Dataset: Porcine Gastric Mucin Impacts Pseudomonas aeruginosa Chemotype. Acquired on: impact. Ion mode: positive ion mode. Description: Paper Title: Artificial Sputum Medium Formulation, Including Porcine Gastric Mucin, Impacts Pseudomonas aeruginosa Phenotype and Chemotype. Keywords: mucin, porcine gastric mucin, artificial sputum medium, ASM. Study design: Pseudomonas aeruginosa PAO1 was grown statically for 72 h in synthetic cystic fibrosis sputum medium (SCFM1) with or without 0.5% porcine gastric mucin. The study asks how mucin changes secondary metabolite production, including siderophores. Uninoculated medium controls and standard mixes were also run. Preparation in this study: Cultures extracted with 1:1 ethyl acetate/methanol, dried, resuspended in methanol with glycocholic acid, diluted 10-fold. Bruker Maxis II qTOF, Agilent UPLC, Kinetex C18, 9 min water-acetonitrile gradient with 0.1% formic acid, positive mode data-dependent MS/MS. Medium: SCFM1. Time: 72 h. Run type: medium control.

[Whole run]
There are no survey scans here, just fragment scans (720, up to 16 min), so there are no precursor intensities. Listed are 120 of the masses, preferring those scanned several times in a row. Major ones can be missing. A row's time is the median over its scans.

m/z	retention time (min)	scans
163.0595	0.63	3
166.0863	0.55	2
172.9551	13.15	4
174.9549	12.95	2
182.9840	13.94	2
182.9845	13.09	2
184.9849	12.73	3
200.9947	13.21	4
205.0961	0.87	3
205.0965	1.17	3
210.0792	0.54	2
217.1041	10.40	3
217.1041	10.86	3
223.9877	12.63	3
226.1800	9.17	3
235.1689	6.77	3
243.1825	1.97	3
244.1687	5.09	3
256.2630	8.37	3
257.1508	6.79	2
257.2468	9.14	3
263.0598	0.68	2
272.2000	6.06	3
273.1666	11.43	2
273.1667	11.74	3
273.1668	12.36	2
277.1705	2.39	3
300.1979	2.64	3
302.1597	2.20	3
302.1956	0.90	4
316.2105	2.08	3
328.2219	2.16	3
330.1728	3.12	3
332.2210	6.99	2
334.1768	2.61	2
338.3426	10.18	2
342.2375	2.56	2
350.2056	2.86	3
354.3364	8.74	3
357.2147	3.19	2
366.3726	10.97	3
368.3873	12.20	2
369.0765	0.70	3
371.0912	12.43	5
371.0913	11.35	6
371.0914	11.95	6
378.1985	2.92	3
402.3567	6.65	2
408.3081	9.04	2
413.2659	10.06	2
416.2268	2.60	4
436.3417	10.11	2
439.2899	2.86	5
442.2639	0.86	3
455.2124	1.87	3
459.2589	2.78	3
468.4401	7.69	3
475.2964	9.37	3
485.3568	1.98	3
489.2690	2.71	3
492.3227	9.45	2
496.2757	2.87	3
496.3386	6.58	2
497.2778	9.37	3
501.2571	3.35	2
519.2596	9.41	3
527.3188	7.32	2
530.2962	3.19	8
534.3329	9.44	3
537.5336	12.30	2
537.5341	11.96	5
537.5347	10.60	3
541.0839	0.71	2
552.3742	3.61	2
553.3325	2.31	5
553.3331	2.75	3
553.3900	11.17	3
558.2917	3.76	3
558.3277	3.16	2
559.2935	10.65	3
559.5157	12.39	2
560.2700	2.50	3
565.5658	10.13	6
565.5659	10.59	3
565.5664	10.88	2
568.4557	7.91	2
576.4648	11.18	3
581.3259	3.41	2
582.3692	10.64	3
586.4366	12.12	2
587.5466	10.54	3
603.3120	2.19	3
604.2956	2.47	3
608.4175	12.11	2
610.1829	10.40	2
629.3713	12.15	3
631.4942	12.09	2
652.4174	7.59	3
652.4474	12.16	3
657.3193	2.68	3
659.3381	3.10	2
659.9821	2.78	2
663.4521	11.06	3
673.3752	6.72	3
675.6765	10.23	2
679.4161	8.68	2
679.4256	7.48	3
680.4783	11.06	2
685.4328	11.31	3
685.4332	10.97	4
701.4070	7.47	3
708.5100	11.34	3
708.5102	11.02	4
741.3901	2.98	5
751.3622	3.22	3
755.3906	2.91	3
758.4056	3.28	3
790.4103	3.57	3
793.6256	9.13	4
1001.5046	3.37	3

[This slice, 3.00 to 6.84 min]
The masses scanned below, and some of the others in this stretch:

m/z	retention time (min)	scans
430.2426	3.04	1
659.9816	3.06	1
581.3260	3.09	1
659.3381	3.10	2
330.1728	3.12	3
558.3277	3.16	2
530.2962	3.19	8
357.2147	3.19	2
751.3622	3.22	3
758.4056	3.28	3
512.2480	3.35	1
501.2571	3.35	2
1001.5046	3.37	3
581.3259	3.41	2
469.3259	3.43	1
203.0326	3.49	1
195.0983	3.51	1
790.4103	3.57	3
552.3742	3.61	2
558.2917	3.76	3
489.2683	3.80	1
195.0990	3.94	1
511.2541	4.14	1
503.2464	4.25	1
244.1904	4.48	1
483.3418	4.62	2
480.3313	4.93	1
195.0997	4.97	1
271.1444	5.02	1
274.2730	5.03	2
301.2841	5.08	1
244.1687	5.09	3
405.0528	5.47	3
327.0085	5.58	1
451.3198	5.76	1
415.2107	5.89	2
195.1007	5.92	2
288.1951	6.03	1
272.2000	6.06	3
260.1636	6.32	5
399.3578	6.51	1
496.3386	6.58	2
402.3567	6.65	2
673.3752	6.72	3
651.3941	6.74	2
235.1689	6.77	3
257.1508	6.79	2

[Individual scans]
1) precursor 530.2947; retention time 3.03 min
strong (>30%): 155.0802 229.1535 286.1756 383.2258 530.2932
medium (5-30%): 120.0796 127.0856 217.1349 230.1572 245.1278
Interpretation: C27H40N5O6+; most likely C27H39N5O6 as [M+H]+. No structure assigned. Estimated probability 0.98. Class: Polypeptides.
Peak assignments: 530.2932 = C27H40N5O6+ (precursor); 383.2258 = C18H31N4O5+; 286.1756 = C13H24N3O4+; 245.1278 = C14H17N2O2+; 229.1535 = C11H21N2O3+; 155.0802 = C7H11N2O2+; 127.0856 = C6H11N2O+; 120.0796 = C8H10N+

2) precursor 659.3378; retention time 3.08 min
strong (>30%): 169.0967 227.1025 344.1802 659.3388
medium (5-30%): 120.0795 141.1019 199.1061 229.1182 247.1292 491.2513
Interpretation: C32H47N6O9+; most likely C32H46N6O9 as [M+H]+. No structure assigned. Estimated probability 0.99. Class: Carboxylic acids and derivatives.
Chance of each structure for C32H46N6O9 [M+H]+: CC(N)C(=O)N1CCCC1C(=O)NC(Cc1ccccc1)C(=O)N1CCCC1C(=O)NC(CCC(=O)O)C(=O)NC(C(=O)O)C(C)C (in silico): 0.23; none of these: 0.77
Peak assignments: 659.3388 = C32H47N6O9+ (precursor); 491.2513 = C29H35N2O5+; 344.1802 = C15H26N3O6+; 199.1061 = C9H15N2O3+; 169.0967 = C8H13N2O2+; 141.1019 = C7H13N2O+; 120.0795 = C8H10N+

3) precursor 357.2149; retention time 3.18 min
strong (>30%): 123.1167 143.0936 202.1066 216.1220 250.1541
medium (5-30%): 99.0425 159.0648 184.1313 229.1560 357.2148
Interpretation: Low-mass fragments fit 123.1167 C9H15+.

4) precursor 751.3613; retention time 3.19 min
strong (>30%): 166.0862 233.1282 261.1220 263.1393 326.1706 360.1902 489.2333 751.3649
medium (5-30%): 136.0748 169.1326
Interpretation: [M+H]+ of C38H50N6O10; probably CC(C)C(NC(=O)C1CCCN1C(=O)C(N)Cc1ccc(O)cc1)C(=O)NC(CCC(=O)O)C(=O)N1CCCC1C(=O)NC(Cc1ccccc1)C(=O)O or a near isomer. Estimated probability 0.78. Class: Carboxylic acids and derivatives.
Peak assignments: 751.3649 = C38H51N6O10+ (precursor); 360.1902 = C19H26N3O4+; 263.1393 = C14H19N2O3+; 261.1220 = C14H17N2O3+; 233.1282 = C13H17N2O2+; 169.1326 = C9H17N2O+; 166.0862 = C9H12NO2+; 136.0748 = C8H10NO+

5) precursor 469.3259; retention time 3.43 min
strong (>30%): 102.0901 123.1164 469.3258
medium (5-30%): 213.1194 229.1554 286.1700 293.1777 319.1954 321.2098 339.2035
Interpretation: Low-mass fragments fit 123.1164 C9H15+.

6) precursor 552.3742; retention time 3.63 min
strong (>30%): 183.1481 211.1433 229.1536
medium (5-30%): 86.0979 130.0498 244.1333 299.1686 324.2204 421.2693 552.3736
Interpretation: C28H50N5O6+; most likely C28H49N5O6 as [M+H]+. No structure assigned. Estimated probability 0.84. Class: Carboxylic acids and derivatives.
Chance of each structure for C28H49N5O6 [M+H]+: CCC(C)C(N)C(=O)N1CCCC1C(=O)NC(C(=O)N1CCCC1C(=O)NC(C(=O)O)C(C)CC)C(C)CC (in silico): 0.21; none of these: 0.79
Peak assignments: 552.3736 = C28H50N5O6+ (precursor); 421.2693 = C23H37N2O5+; 324.2204 = C12H30N5O5+; 299.1686 = C13H23N4O4+; 244.1333 = C15H18NO2+; 229.1536 = C11H21N2O3+; 211.1433 = C11H19N2O2+; 183.1481 = C10H19N2O+; 130.0498 = C5H8NO3+

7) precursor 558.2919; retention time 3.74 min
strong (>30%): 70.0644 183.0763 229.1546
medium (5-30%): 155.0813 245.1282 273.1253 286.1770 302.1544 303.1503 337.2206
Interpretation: C28H40N5O7+; most likely C28H39N5O7 as [M+H]+. No structure assigned. A better scan would help confirm this. Estimated probability 0.82.
Peak assignments: 273.1253 = C20H17O+; 245.1282 = C14H17N2O2+; 229.1546 = C11H21N2O3+; 183.0763 = C8H11N2O3+; 155.0813 = C7H11N2O2+; 70.0644 = C4H8N+

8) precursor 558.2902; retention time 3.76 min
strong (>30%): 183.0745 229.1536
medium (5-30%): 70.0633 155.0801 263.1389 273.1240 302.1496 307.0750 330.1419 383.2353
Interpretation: C28H40N5O7+; most likely C28H39N5O7 as [M+H]+. No structure assigned. A better scan would help confirm this. Estimated probability 0.85.
Peak assignments: 330.1419 = C17H20N3O4+; 263.1389 = C14H19N2O3+; 229.1536 = C11H21N2O3+; 183.0745 = C8H11N2O3+; 155.0801 = C7H11N2O2+

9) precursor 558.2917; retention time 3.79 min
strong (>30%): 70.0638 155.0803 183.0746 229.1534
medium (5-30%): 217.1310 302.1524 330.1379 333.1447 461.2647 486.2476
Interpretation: C28H40N5O7+; most likely C28H39N5O7 as [M+H]+. No structure assigned. A better scan would help confirm this. Estimated probability 0.86.
Peak assignments: 461.2647 = C25H37N2O6+ loss of C3H3N3O; 330.1379 = C12H20N5O6+; 302.1524 = C21H20NO+; 229.1534 = C11H21N2O3+; 183.0746 = C8H11N2O3+; 155.0803 = C7H11N2O2+; 70.0638 = C4H8N+

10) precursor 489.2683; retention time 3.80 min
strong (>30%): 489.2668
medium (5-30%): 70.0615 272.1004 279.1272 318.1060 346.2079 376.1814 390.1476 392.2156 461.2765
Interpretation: Tentative composition C23H38N4NaO6+. This ion alone may not settle the call. Estimated probability 0.72.
Peak assignments: 489.2668 = C23H38N4NaO6+ (precursor); 390.1476 = C16H23N4NaO6+•; 376.1814 = C17H27N3NaO5+; 346.2079 = C17H29N3NaO3+

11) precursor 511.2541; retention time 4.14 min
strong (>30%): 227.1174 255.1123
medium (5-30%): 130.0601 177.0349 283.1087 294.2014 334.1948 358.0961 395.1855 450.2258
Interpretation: Tentative composition C27H35N4O6+. Estimated probability 0.63.
Peak assignments: 334.1948 = C14H28N3O6+; 255.1123 = C15H15N2O2+; 227.1174 = C14H15N2O+; 130.0601 = C4H8N3O2+

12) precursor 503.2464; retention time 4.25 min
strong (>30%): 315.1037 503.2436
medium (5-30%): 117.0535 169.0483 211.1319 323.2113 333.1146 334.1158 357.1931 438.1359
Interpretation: C22H40NaO11+; most likely C22H40O11 as [M+Na]+. No structure assigned. Estimated probability 0.93. Class: Fatty Acyls.
Chance of each structure for C22H40O11 [M+Na]+: CCCCCCCC(CC(=O)O)OC1OC(C)C(O)C(OC2OC(C)C(O)C(O)C2O)C1O: 0.12; CCCCCCCC(CC(=O)O)OC1OC(C)C(O)C(O)C1OC1OC(C)C(O)C(O)C1O: 0.12; none of these: 0.76
Peak assignments: 503.2436 = C22H40NaO11+ (precursor); 315.1037 = C12H20NaO8+; 211.1319 = C12H19O3+; 169.0483 = C8H9O4+; 117.0535 = C5H9O3+

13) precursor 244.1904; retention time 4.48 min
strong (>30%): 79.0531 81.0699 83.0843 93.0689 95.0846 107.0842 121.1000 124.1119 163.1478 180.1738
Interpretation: C13H26NO3+; most likely C13H25NO3 as [M+H]+. No structure assigned. Estimated probability 0.95. Class: Fatty Acyls.
Chance of each structure for C13H25NO3 [M+H]+: 13-amino-13-oxotridecanoic acid, NC(=O)CCCCCCCCCCCC(=O)O (in silico): 0.13; none of these: 0.87
Peak assignments: 180.1738 = C12H22N+ loss of CH2O2 + H2O; 163.1478 = C12H19+; 124.1119 = C8H14N+; 121.1000 = C9H13+; 107.0842 = C8H11+; 95.0846 = C7H11+; 93.0689 = C7H9+; 83.0843 = C6H11+; 81.0699 = C6H9+; 79.0531 = C6H7+

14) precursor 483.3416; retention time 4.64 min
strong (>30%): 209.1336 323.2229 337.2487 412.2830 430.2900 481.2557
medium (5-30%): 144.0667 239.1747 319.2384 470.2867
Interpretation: [M+NH4]+ of C26H43NO6; probably glycocholic acid, CC(CCC(=O)NCC(=O)O)C1CCC2C3C(O)CC4CC(O)CCC4(C)C3CC(O)C12C or a near isomer. Estimated probability 0.79. Class: Steroids and steroid derivatives.
Chance of each structure for C26H43NO6 [M+NH4]+: glycocholic acid, CC(CCC(=O)NCC(=O)O)C1CCC2C3C(O)CC4CC(O)CCC4(C)C3CC(O)C12C: 0.18; CC(CCC(=O)NCC(=O)O)C1CCC2C3CC(O)C4CC(O)CCC4(C)C3CC(O)C12C: 0.11; glycohyocholic acid, CC(CCC(=O)NCC(=O)O)C1CCC2C3C(O)C(O)C4CC(O)CCC4(C)C3CCC12C: 0.11; CC(CCC(=O)O)C1CCC2C3C(O)CC4CC(OC(=O)CN)CCC4(C)C3CC(O)C12C: 0.09; CC(CCC(=O)NCC(=O)O)C1CCC2C3CC(O)C4C(O)CCCC4(C)C3CC(O)C12C: 0.07; none of these: 0.44
Peak assignments: 430.2900 = C26H40NO4+ loss of 2 H2O + NH3; 412.2830 = C26H38NO3+; 239.1747 = C13H23N2O2+; 144.0667 = C9H8N2+•

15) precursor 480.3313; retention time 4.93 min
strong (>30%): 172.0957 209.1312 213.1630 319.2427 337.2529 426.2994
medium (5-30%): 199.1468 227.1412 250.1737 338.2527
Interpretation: [M+H]+ of C27H45NO6; probably Ala-CA, CC(NC(=O)CCC(C)C1CCC2C3C(O)CC4CC(O)CCC4(C)C3CC(O)C12C)C(=O)O or a near isomer. Estimated probability 0.82. Class: Steroids and steroid derivatives.
Chance of each structure for C27H45NO6 [M+H]+: Ala-CA, CC(NC(=O)CCC(C)C1CCC2C3C(O)CC4CC(O)CCC4(C)C3CC(O)C12C)C(=O)O: 0.07; Cholylsarcosine, CC(CCC(=O)N(C)CC(=O)O)C1CCC2C3C(O)CC4CC(O)CCC4(C)C3CC(O)C12C: 0.06; none of these: 0.87
Peak assignments: 426.2994 = C27H40NO3+ loss of 3 H2O; 338.2527 = C16H36NO6+; 337.2529 = C24H33O+; 227.1412 = C16H19O+; 213.1630 = C16H21+; 209.1312 = C16H17+; 199.1468 = C15H19+; 172.0957 = C8H14NO3+

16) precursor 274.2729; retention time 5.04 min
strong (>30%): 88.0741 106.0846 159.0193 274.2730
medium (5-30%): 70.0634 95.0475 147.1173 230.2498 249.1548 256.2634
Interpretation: C16H36NO2+; most likely C16H35NO2 as [M+H]+. No structure assigned.

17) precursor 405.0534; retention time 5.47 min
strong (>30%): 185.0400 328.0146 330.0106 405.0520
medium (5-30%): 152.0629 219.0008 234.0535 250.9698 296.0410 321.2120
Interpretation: C24H18ClS2+; most likely C24H18ClS2 as [M]+. No structure assigned. Estimated probability 0.85.
Chance of each structure for C24H18ClS2 [M]+: Clc1ccc(Sc2ccc([S+](c3ccccc3)c3ccccc3)cc2)cc1 (in silico): 0.18; (4-chlorophenyl)-phenyl-(4-phenylsulfanylphenyl)sulfanium, Clc1ccc([S+](c2ccccc2)c2ccc(Sc3ccccc3)cc2)cc1: 0.08; none of these: 0.74
Peak assignments: 405.0520 = C24H18ClS2+ (precursor); 328.0146 = C18H13ClS2+•; 296.0410 = C18H13ClS+•; 219.0008 = C12H8ClS+; 185.0400 = C12H9S+

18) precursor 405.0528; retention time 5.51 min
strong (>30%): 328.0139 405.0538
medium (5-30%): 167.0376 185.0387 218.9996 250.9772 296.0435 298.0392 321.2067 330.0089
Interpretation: C24H18ClS2+; most likely C24H18ClS2 as [M]+. No structure assigned. Estimated probability 0.84.
Chance of each structure for C24H18ClS2 [M]+: Clc1ccc(Sc2ccc([S+](c3ccccc3)c3ccccc3)cc2)cc1 (in silico): 0.18; (4-chlorophenyl)-phenyl-(4-phenylsulfanylphenyl)sulfanium, Clc1ccc([S+](c2ccccc2)c2ccc(Sc3ccccc3)cc2)cc1: 0.08; none of these: 0.74
Peak assignments: 405.0538 = C24H18ClS2+ (precursor); 328.0139 = C18H13ClS2+•

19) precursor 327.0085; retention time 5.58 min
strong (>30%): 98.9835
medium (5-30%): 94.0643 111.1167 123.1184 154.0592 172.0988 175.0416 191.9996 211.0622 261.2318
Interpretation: Low-mass fragments fit 111.1167 C8H15+, 94.0643 C6H8N+.

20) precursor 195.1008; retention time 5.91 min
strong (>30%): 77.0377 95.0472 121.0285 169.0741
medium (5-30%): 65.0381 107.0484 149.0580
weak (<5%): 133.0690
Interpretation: C11H15O3+; most likely C11H14O3 as [M+H]+. No structure assigned. Estimated probability 0.98.
Chance of each structure for C11H14O3 [M+H]+: Ethyl 4-ethoxybenzoate, CCOC(=O)c1ccc(OCC)cc1: 0.13; 4-Butoxybenzoic acid, CCCCOc1ccc(C(=O)O)cc1: 0.03; none of these: 0.84
Peak assignments: 149.0580 = C9H9O2+ loss of C2H6O; 121.0285 = C7H5O2+ loss of C4H10O; 107.0484 = C7H7O+ loss of C4H8O2; 77.0377 = C6H5+; 65.0381 = C5H5+

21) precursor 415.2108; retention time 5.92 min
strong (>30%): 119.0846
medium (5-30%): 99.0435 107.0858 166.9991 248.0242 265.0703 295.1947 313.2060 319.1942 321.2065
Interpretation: Tentative composition C24H31O6+. Estimated probability 0.60.
Chance of each structure: Schizandrin, COc1cc2c(c(OC)c1OC)-c1c(cc(OC)c(OC)c1OC)CC(C)(O)C(C)C2 as [M+H-H2O]+: 0.25; Dimethyldibenzylidene sorbitol, Cc1ccc(C2OC3COC(c4ccc(C)c(C)c4)OC3C(C(O)CO)O2)cc1C as [M+H]+: 0.11; none of these: 0.64
Peak assignments: 265.0703 = C13H13O6+; 119.0846 = C9H11+; 107.0858 = C8H11+; 99.0435 = C5H7O2+

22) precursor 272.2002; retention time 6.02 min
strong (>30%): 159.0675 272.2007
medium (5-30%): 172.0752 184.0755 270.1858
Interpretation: Tentatively 2-Nonylquinolin-4(1h)-One, CCCCCCCCCc1cc(=O)c2ccccc2[nH]1 (C18H25NO, [M+H]+). Estimated probability 0.63. Class: Quinolines and derivatives.
Chance of each structure for C18H25NO [M+H]+: 2-Nonylquinolin-4(1h)-One, CCCCCCCCCc1cc(=O)c2ccccc2[nH]1: 0.63; 3-methyl-2-octyl-1H-quinolin-4-one, CCCCCCCCc1[nH]c2ccccc2c(=O)c1C: 0.04; none of these: 0.33
Peak assignments: 272.2007 = C18H26NO+ (precursor); 172.0752 = C11H10NO+; 159.0675 = C10H9NO+•

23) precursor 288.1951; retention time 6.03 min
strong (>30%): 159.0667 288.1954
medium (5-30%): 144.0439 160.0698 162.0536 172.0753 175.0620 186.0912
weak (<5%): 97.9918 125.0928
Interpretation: Composition C18H26NO2+; not identified further. Estimated probability 1.00. Class: Quinolines and derivatives.
Peak assignments: 288.1954 = C18H26NO2+ (precursor); 186.0912 = C12H12NO+; 172.0753 = C11H10NO+; 162.0536 = C9H8NO2+; 159.0667 = C10H9NO+•; 144.0439 = C9H6NO+

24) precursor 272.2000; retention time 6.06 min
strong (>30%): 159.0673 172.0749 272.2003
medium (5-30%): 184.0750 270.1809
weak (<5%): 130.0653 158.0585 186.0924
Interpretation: Tentatively 2-Nonylquinolin-4(1h)-One, CCCCCCCCCc1cc(=O)c2ccccc2[nH]1 (C18H25NO, [M+H]+). Estimated probability 0.63. Class: Quinolines and derivatives.
Chance of each structure for C18H25NO [M+H]+: 2-Nonylquinolin-4(1h)-One, CCCCCCCCCc1cc(=O)c2ccccc2[nH]1: 0.63; 3-methyl-2-octyl-1H-quinolin-4-one, CCCCCCCCc1[nH]c2ccccc2c(=O)c1C: 0.04; none of these: 0.33
Peak assignments: 272.2003 = C18H26NO+ (precursor); 172.0749 = C11H10NO+; 159.0673 = C10H9NO+•; 158.0585 = C10H8NO+; 130.0653 = C9H8N+

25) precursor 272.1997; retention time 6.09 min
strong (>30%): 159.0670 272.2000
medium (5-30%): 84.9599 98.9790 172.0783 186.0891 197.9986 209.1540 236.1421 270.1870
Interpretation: C18H26NO+; most likely C18H25NO as [M+H]+. No structure assigned.

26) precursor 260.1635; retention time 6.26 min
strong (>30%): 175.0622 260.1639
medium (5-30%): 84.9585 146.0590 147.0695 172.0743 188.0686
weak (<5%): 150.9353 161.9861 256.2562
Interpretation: Tentatively 2-heptyl-3-hydroxy-4(1H)-Quinolone, CCCCCCCc1nc2ccccc2c(O)c1O (C16H21NO2, [M+H]+). Estimated probability 0.60. Class: Quinolines and derivatives. A better scan would help confirm this.
Chance of each structure for C16H21NO2 [M+H]+: 2-heptyl-3-hydroxy-4(1H)-Quinolone, CCCCCCCc1nc2ccccc2c(O)c1O: 0.60; 2-heptan-2-yl-3-hydroxy-1H-quinolin-4-one, CCCCCC(C)c1[nH]c2ccccc2c(=O)c1O: 0.04; none of these: 0.36
Peak assignments: 260.1639 = C16H22NO2+ (precursor); 188.0686 = C11H10NO2+ loss of C5H12; 175.0622 = C10H9NO2+•; 172.0743 = C11H10NO+ loss of C5H12O; 146.0590 = C9H8NO+

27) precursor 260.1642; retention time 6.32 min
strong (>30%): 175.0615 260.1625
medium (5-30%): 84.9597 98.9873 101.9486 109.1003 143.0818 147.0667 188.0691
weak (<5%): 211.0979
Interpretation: Tentatively 2-heptyl-3-hydroxy-4(1H)-Quinolone, CCCCCCCc1nc2ccccc2c(O)c1O (C16H21NO2, [M+H]+). Estimated probability 0.62. Class: Quinolines and derivatives.
Chance of each structure for C16H21NO2 [M+H]+: 2-heptyl-3-hydroxy-4(1H)-Quinolone, CCCCCCCc1nc2ccccc2c(O)c1O: 0.62; 2-heptan-2-yl-3-hydroxy-1H-quinolin-4-one, CCCCCC(C)c1[nH]c2ccccc2c(=O)c1O: 0.05; none of these: 0.33
Peak assignments: 260.1625 = C16H22NO2+ (precursor); 188.0691 = C11H10NO2+ loss of C5H12; 175.0615 = C10H9NO2+•; 147.0667 = C9H9NO+•; 109.1003 = C8H13+

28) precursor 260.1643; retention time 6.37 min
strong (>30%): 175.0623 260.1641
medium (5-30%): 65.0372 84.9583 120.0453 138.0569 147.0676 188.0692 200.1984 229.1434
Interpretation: Tentatively 2-heptyl-3-hydroxy-4(1H)-Quinolone, CCCCCCCc1nc2ccccc2c(O)c1O (C16H21NO2, [M+H]+). Estimated probability 0.56.
Chance of each structure for C16H21NO2 [M+H]+: 2-heptyl-3-hydroxy-4(1H)-Quinolone, CCCCCCCc1nc2ccccc2c(O)c1O: 0.56; none of these: 0.44
Peak assignments: 260.1641 = C16H22NO2+ (precursor); 229.1434 = C15H19NO+•; 188.0692 = C11H10NO2+ loss of C5H12; 175.0623 = C10H9NO2+•; 147.0676 = C9H9NO+•; 65.0372 = C5H5+

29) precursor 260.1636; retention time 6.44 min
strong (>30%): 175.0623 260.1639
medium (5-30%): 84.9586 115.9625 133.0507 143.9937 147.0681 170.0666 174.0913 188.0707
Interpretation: Tentatively 2-heptyl-3-hydroxy-4(1H)-Quinolone, CCCCCCCc1nc2ccccc2c(O)c1O (C16H21NO2, [M+H]+). Estimated probability 0.53. Class: Quinolines and derivatives.
Chance of each structure for C16H21NO2 [M+H]+: 2-heptyl-3-hydroxy-4(1H)-Quinolone, CCCCCCCc1nc2ccccc2c(O)c1O: 0.53; 4-heptyl-3-hydroxy-1H-quinolin-2-one, CCCCCCCc1c(O)c(=O)[nH]c2ccccc12: 0.04; none of these: 0.43
Peak assignments: 260.1639 = C16H22NO2+ (precursor); 188.0707 = C11H10NO2+ loss of C5H12; 175.0623 = C10H9NO2+•; 174.0913 = C11H12NO+ loss of C5H10O; 147.0681 = C9H9NO+•

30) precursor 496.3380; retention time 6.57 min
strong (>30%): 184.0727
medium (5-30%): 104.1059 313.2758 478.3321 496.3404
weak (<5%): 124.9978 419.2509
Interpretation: LPC 16:0, C24H50NO7P, [M+H]+; lysophosphatidylcholine by its class-specific fragments.
Peak assignments: 496.3404 = C24H51NO7P+ (precursor); 419.2509 = C21H40O6P+; 184.0727 = C5H15NO4P+; 104.1059 = C5H14NO+

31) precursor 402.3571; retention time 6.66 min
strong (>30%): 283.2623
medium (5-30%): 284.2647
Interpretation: [M]+ of C23H48NO4; a weak lead is 2-hexadecanoyloxyethyl-bis(2-hydroxyethyl)-methylazanium, CCCCCCCCCCCCCCCC(=O)OCC[N+](C)(CCO)CCO or something close to it. Estimated probability 0.68.
Peak assignments: 283.2623 = C18H35O2+

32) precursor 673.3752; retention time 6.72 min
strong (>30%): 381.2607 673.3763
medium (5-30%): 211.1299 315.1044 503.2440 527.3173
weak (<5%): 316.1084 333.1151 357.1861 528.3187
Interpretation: [M+Na]+ of C32H58O13; a weak lead is Rha-Rha-C10-C10, CCCCCCCC(CC(=O)O)OC(=O)CC(CCCCCCC)OC1OC(C)C(O)C(O)C1OC1OC(C)C(O)C(O)C1O or something close to it. Estimated probability 0.66. Class: Fatty Acyls.
Peak assignments: 673.3763 = C32H58NaO13+ (precursor); 527.3173 = C26H48NaO9+; 357.1861 = C16H30NaO7+; 211.1299 = C10H20NaO3+

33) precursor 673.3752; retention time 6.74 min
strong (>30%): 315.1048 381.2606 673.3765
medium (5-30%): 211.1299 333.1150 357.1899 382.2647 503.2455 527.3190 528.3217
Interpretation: [M+Na]+ of C32H58O13; a weak lead is Rha-Rha-C10-C10, CCCCCCCC(CC(=O)O)OC(=O)CC(CCCCCCC)OC1OC(C)C(O)C(O)C1OC1OC(C)C(O)C(O)C1O or something close to it. Estimated probability 0.67. Class: Fatty Acyls.
Peak assignments: 673.3765 = C32H58NaO13+ (precursor); 357.1899 = C18H29O7+; 211.1299 = C10H20NaO3+

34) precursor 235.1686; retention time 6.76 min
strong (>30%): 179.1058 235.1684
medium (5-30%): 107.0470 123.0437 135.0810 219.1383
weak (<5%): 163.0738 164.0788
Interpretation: [M+H]+ of C15H22O2, probably 3,5-Ditert-butyl-4-hydroxybenzaldehyde, CC(C)(C)c1cc(C=O)cc(C(C)(C)C)c1O. Estimated probability 0.86.
Chance of each structure for C15H22O2 [M+H]+: 3,5-Ditert-butyl-4-hydroxybenzaldehyde, CC(C)(C)c1cc(C=O)cc(C(C)(C)C)c1O: 0.86; 3,5-Di-tert-butylsalicylaldehyde, CC(C)(C)c1cc(C=O)c(O)c(C(C)(C)C)c1: 0.05; none of these: 0.09
Peak assignments: 235.1684 = C15H23O2+ (precursor); 179.1058 = C11H15O2+ loss of C4H8; 163.0738 = C10H11O2+ loss of C5H12; 123.0437 = C7H7O2+

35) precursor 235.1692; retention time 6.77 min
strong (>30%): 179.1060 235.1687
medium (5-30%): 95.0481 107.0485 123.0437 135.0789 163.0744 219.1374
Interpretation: C15H23O2+; most likely C15H22O2 as [M+H]+. No structure assigned. Estimated probability 0.91.
Chance of each structure for C15H22O2 [M+H]+: 3,5-Ditert-butyl-4-hydroxybenzaldehyde, CC(C)(C)c1cc(C=O)cc(C(C)(C)C)c1O: 0.21; 3,5-Di-tert-butylsalicylaldehyde, CC(C)(C)c1cc(C=O)c(O)c(C(C)(C)C)c1: 0.15; none of these: 0.64
Peak assignments: 235.1687 = C15H23O2+ (precursor); 219.1374 = C14H19O2+ loss of CH4; 179.1060 = C11H15O2+ loss of C4H8; 163.0744 = C10H11O2+ loss of C5H12; 135.0789 = C9H11O+; 123.0437 = C7H7O2+; 107.0485 = C7H7O+; 95.0481 = C6H7O+

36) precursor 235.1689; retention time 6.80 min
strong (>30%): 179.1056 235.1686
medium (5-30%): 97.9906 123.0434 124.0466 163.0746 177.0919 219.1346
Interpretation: [M+H]+ of C15H22O2, probably 3,5-Ditert-butyl-4-hydroxybenzaldehyde, CC(C)(C)c1cc(C=O)cc(C(C)(C)C)c1O. Estimated probability 0.86.
Chance of each structure for C15H22O2 [M+H]+: 3,5-Ditert-butyl-4-hydroxybenzaldehyde, CC(C)(C)c1cc(C=O)cc(C(C)(C)C)c1O: 0.86; 3,5-Di-tert-butylsalicylaldehyde, CC(C)(C)c1cc(C=O)c(O)c(C(C)(C)C)c1: 0.05; none of these: 0.09
Peak assignments: 235.1686 = C15H23O2+ (precursor); 179.1056 = C11H15O2+ loss of C4H8; 163.0746 = C10H11O2+ loss of C5H12; 123.0434 = C7H7O2+

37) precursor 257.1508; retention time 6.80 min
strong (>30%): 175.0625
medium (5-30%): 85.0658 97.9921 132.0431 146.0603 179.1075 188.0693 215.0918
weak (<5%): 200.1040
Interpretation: Elutes with scan 34, and together they fit one molecule, C15H22O2, as [M+H]+ there and [M+Na]+ here. That would make the ion C15H22NaO2+.

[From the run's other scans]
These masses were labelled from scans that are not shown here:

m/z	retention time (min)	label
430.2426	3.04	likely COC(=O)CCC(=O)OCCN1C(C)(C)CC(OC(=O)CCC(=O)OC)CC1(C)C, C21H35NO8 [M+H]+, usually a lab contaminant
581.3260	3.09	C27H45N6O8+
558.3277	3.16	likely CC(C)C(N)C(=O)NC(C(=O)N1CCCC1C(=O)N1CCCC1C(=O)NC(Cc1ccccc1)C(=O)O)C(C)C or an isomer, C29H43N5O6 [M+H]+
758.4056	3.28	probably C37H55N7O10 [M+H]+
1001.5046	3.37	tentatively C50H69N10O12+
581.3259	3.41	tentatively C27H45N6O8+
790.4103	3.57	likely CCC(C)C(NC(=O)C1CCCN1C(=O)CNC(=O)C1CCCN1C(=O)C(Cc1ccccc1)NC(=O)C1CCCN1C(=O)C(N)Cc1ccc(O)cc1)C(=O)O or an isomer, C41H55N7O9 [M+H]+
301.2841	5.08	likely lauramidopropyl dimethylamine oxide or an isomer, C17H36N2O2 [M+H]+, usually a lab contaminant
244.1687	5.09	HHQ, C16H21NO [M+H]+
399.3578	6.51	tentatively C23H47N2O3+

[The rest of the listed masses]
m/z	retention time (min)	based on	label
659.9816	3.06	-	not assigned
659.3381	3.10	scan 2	probably C32H46N6O9 [M+H]+
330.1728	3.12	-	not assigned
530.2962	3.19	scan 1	probably C27H39N5O6 [M+H]+
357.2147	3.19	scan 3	not assigned
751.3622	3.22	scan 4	likely CC(C)C(NC(=O)C1CCCN1C(=O)C(N)Cc1ccc(O)cc1)C(=O)NC(CCC(=O)O)C(=O)N1CCCC1C(=O)NC(Cc1ccccc1)C(=O)O or an isomer, C38H50N6O10 [M+H]+
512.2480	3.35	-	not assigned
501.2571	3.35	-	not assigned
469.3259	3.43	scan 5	not assigned
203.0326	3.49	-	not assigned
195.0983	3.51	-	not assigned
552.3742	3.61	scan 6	probably C28H49N5O6 [M+H]+
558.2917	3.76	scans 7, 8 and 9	probably C28H39N5O7 [M+H]+
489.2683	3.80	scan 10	tentatively C23H38N4NaO6+
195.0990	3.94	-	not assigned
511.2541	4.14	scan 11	tentatively C27H35N4O6+
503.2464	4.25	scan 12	probably C22H40O11 [M+Na]+
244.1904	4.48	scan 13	probably C13H25NO3 [M+H]+
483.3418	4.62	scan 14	likely glycocholic acid or an isomer, C26H43NO6 [M+NH4]+
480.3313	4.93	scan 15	likely Ala-CA or an isomer, C27H45NO6 [M+H]+
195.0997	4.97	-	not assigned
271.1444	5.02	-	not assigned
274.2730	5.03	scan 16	probably C16H35NO2 [M+H]+
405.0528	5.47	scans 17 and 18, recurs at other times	probably C24H18ClS2 [M]+ (perhaps background, or a peak's tail)
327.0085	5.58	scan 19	not assigned
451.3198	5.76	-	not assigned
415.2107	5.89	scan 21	tentatively C24H31O6+
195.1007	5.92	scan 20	probably C11H14O3 [M+H]+
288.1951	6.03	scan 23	C18H26NO2+
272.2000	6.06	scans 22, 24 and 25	tentatively 2-Nonylquinolin-4(1h)-One, C18H25NO [M+H]+
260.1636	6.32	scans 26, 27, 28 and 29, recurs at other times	tentatively 2-heptyl-3-hydroxy-4(1H)-Quinolone, C16H21NO2 [M+H]+ (perhaps background, or a peak's tail)
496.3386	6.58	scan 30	LPC 16:0, C24H50NO7P [M+H]+
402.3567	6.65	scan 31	tentatively 2-hexadecanoyloxyethyl-bis(2-hydroxyethyl)-methylazanium or an isomer, C23H48NO4 [M]+, usually a lab contaminant
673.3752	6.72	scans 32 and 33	tentatively Rha-Rha-C10-C10 or an isomer, C32H58O13 [M+Na]+
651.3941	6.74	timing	probably [M+H]+ of the molecule that gives 673.3752 (tentatively Rha-Rha-C10-C10 or an isomer)
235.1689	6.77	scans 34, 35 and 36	likely 3,5-Ditert-butyl-4-hydroxybenzaldehyde, C15H22O2 [M+H]+, usually a lab contaminant
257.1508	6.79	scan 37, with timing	probably [M+Na]+ of the molecule that gives 235.1689 (likely 3,5-Ditert-butyl-4-hydroxybenzaldehyde), usually a lab contaminant

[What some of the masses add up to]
- At 6.72 min, 2 masses probably come from one molecule, tentatively Rha-Rha-C10-C10 or an isomer (C32H58O13): 673.3752 [M+Na]+ and 651.3941 [M+H]+.
- At 6.77 min, 2 masses probably come from one molecule, likely 3,5-Ditert-butyl-4-hydroxybenzaldehyde (C15H22O2), usually a lab contaminant: 235.1689 [M+H]+ and 257.1508 [M+Na]+.